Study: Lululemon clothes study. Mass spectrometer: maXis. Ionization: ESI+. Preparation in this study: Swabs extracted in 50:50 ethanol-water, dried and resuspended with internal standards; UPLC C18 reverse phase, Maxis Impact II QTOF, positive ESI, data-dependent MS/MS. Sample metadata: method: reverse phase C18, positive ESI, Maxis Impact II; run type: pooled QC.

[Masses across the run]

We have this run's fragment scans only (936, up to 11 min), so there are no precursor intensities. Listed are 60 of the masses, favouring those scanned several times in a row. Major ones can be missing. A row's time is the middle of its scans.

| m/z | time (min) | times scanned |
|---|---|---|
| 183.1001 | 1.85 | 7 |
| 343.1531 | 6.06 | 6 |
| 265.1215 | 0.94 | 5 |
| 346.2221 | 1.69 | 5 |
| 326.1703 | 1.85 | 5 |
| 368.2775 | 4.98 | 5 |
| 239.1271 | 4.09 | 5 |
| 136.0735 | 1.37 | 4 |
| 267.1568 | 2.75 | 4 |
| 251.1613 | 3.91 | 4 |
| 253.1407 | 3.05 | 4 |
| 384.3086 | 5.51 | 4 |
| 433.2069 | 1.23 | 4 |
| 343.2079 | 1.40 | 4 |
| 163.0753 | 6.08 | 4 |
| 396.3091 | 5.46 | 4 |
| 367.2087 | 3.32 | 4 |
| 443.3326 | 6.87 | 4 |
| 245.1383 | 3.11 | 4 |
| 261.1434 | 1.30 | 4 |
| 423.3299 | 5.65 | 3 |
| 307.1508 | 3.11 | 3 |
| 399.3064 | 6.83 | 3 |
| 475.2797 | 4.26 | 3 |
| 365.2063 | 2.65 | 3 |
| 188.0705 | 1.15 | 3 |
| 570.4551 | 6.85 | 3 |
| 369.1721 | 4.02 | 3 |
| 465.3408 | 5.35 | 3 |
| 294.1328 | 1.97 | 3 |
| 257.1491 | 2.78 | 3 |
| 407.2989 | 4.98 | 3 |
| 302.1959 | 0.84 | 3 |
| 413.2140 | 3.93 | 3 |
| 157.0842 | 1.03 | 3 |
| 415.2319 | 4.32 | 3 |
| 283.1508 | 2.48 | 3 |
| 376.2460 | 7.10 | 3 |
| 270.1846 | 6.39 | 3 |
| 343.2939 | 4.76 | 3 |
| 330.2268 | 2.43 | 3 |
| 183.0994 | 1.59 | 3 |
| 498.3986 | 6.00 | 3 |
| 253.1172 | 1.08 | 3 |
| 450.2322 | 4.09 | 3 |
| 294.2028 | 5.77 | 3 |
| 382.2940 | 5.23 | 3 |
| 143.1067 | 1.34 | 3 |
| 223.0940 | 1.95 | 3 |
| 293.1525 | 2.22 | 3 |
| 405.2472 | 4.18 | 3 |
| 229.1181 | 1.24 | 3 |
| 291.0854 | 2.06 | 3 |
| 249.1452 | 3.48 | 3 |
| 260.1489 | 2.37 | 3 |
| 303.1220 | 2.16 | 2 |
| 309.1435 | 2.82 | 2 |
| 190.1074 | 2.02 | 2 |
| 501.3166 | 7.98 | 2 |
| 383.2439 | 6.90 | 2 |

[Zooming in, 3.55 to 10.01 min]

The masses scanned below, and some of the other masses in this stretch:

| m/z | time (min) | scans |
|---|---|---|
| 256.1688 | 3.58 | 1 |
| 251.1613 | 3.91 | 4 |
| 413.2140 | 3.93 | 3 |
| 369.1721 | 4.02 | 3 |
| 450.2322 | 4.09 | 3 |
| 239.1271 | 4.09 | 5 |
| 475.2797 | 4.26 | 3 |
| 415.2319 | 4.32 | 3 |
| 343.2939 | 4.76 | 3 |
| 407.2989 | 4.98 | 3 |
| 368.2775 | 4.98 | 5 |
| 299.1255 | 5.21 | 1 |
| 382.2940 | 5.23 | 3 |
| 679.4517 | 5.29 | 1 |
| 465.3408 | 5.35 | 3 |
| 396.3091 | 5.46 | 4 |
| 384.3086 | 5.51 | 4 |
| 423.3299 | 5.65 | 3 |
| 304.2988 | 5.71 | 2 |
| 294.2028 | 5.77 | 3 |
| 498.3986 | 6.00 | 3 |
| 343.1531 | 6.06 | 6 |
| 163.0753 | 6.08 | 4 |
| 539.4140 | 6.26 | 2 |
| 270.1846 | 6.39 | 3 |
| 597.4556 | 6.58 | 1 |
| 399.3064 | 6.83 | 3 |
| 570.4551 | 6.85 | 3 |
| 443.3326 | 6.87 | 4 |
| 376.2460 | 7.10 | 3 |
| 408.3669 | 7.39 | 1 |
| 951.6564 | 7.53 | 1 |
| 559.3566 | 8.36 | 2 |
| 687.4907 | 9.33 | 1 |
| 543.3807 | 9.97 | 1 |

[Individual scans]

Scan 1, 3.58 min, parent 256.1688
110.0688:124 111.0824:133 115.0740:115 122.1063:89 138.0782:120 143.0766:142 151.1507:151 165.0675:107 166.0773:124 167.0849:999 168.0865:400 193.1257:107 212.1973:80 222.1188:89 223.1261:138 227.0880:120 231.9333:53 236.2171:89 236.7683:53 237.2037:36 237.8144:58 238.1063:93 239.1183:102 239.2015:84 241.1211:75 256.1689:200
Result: Tentative composition C17H22NO+.

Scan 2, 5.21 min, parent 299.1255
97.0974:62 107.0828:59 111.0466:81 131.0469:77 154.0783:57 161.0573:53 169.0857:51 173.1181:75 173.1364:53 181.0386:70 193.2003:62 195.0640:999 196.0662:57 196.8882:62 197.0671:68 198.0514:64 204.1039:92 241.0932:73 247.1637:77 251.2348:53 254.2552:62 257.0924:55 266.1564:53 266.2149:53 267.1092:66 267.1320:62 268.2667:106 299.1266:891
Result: Tentative composition C18H19O4+. Estimated probability 0.58.
Structure candidates for C18H18O4 [M+H]+, most likely first: 3-phenyl-1-(2,4,6-trimethoxyphenyl)prop-2-en-1-one, COc1cc(OC)c(C(=O)C=Cc2ccccc2)c(OC)c1, p=0.06 | 5-hydroxy-7-methoxy-6,8-dimethylflavanone, COc1c(C)c(O)c2c(c1C)OC(c1ccccc1)CC2=O, p=0.05 | none of these, p=0.89
Peak assignments: 169.0857 C9H13O3+ | 195.0640 C10H11O4+ | 299.1266 C18H19O4+ precursor

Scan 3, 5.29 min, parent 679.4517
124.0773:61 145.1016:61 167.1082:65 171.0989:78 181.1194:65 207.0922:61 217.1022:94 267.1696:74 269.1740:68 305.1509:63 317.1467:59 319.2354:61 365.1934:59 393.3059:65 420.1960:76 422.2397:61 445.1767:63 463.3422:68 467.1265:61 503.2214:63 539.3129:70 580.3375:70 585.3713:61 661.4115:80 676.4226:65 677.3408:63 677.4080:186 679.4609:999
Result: Tentative composition C33H68NaO12+. Another ion of the same compound would help confirm this.

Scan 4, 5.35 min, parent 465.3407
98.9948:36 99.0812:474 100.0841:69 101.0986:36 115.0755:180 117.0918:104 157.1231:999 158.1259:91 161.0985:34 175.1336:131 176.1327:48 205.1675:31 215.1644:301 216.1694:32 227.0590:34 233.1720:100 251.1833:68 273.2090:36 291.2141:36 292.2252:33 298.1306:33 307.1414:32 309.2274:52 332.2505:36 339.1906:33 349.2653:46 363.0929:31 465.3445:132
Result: The ion is C24H49O8+. Estimated probability 0.98.
Peak assignments: 99.0812 C6H11O+ | 115.0755 C6H11O2+ | 117.0918 C6H13O2+ | 157.1231 C9H17O2+ | 175.1336 C9H19O3+ | 215.1644 C12H23O3+ | 251.1833 C12H27O5+ | 309.2274 C15H33O6+ | 465.3445 C24H49O8+ precursor

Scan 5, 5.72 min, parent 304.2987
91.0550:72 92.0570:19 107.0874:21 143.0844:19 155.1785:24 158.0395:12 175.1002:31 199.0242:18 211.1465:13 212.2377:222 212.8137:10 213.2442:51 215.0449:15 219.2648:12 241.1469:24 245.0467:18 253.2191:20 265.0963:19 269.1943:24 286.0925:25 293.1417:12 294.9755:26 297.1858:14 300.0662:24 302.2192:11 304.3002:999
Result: The ion is C21H38N+. Estimated probability 0.99.
Peak assignments: 91.0550 C7H7+ | 107.0874 C8H11+ | 155.1785 C11H23+ | 212.2377 C14H30N+ (C7H8 lost) | 304.3002 C21H38N+ precursor

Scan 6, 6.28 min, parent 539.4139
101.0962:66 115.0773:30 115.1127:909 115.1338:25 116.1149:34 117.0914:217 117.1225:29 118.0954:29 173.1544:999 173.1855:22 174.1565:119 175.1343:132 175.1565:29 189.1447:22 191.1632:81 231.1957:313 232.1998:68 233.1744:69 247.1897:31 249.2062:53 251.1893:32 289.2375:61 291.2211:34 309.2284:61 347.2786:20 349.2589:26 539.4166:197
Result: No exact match. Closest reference: PPG (8), CC(O)COC(C)COC(C)COC(C)COC(C)COC(C)COC(C)COC(C)CO ([M+H]+ 483.3528), shifted by +56.0626 (+C4H8). So [M+H]+ of C28H58O9. Treat the relationship as a lead only.
Peak assignments: 101.0962 C6H13O+ | 115.0773 C6H11O2+ | 115.1127 C7H15O+ | 117.0914 C6H13O2+ | 173.1544 C10H21O2+ | 175.1343 C9H19O3+ | 231.1957 C13H27O3+ | 233.1744 C12H25O4+ | 289.2375 C16H33O4+ | 539.4166 C28H59O9+ precursor

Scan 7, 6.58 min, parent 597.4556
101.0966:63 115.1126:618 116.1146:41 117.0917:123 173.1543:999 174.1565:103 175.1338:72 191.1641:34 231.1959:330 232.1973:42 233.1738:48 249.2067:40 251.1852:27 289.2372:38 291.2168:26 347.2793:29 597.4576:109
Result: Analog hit: PPG (9) | CC(O)COC(C)COC(C)COC(C)COC(C)COC(C)COC(C)COC(C)COC(C)CO | [M+H]+ | delta +56.0626 | +C4H8. Formula C31H64O10, [M+H]+. The link is tentative.
Peak assignments: 101.0966 C6H13O+ | 115.1126 C7H15O+ | 117.0917 C6H13O2+ | 173.1543 C10H21O2+ | 175.1338 C9H19O3+ | 231.1959 C13H27O3+ | 233.1738 C12H25O4+ | 289.2372 C16H33O4+ | 597.4576 C31H65O10+ precursor

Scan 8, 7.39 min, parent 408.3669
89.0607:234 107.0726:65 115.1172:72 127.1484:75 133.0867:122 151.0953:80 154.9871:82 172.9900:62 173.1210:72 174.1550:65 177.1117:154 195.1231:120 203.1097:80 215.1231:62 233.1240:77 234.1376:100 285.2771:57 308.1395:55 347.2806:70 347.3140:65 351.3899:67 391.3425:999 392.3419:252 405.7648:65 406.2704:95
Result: The ion is C22H50NO5+. Estimated probability 1.00.
Peak assignments: 127.1484 C9H19+ | 151.0953 C6H15O4+ | 195.1231 C8H19O5+ | 347.3140 C20H43O4+ (C2H7NO lost) | 391.3425 C22H47O5+ (NH3 lost) | 392.3419 C21H46NO5+ (CH4 lost)

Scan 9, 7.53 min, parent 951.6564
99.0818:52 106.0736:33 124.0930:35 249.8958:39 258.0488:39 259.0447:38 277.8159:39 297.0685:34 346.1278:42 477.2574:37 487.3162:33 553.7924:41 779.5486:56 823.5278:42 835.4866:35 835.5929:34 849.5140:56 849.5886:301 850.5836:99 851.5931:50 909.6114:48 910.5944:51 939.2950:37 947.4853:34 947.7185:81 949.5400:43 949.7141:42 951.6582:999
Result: Tentative composition C48H96NaO16+. Another ion of the same compound would help confirm this. Estimated probability 0.80.
Peak assignments: 99.0818 C6H11O+ | 909.6114 C45H90NaO16+ (C3H6 lost) | 951.6582 C48H96NaO16+ precursor

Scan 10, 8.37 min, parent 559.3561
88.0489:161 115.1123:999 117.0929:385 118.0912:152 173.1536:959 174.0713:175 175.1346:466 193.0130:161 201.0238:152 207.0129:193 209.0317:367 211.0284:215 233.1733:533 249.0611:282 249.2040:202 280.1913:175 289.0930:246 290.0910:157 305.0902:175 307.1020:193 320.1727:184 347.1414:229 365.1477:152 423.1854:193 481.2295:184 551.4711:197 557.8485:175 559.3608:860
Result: Low-mass fragments fit 117.0929 C6H13O2+.

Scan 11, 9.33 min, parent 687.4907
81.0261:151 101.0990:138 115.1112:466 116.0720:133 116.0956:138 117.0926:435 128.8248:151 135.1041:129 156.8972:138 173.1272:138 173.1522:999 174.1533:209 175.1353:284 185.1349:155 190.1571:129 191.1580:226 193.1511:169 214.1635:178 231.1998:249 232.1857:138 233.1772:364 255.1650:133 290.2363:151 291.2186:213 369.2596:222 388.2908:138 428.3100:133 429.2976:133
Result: Low-mass fragments fit 117.0926 C6H13O2+, 116.0720 C5H10NO2+.

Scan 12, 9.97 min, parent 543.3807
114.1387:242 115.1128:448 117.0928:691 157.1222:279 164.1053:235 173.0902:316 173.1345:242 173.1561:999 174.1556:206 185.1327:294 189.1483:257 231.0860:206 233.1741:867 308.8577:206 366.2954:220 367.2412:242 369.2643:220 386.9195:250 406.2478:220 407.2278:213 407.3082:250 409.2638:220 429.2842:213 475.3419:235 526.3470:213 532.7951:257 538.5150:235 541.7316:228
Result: Low-mass fragments fit 117.0928 C6H13O2+.

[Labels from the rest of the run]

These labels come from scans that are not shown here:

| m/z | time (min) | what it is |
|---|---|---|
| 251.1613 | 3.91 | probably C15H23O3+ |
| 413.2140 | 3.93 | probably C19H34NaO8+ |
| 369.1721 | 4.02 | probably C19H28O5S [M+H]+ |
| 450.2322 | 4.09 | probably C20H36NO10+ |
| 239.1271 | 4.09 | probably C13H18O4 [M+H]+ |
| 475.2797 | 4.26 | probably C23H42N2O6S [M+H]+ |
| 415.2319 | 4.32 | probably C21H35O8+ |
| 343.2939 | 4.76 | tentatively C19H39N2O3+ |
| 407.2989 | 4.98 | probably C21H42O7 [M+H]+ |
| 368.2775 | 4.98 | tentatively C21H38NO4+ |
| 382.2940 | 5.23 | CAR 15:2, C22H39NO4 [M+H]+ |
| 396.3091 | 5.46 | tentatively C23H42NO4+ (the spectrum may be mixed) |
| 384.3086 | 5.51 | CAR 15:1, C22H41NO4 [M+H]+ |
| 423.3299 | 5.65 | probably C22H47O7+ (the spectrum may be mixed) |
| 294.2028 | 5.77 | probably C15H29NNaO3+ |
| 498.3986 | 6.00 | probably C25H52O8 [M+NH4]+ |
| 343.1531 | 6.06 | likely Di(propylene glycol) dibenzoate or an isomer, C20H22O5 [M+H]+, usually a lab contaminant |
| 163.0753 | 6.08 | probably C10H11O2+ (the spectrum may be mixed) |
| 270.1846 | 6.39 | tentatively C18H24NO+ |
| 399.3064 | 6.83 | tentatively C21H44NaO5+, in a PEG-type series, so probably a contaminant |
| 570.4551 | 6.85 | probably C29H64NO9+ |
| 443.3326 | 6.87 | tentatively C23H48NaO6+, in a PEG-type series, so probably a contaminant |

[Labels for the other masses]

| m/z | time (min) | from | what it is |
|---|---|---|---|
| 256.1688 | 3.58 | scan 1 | tentatively C17H22NO+ |
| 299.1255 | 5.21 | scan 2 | tentatively C18H19O4+ |
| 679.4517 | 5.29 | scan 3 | tentatively C33H68NaO12+ |
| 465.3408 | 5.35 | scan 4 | C24H49O8+ |
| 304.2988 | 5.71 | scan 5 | C21H38N+ |
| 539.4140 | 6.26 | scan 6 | probably C28H58O9 [M+H]+ |
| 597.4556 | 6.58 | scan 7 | probably C31H64O10 [M+H]+ |
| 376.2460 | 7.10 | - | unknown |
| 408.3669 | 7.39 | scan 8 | C22H50NO5+ |
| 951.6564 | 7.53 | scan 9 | tentatively C48H96NaO16+ |
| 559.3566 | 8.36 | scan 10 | unknown |
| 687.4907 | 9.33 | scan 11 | unknown |
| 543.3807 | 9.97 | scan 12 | unknown |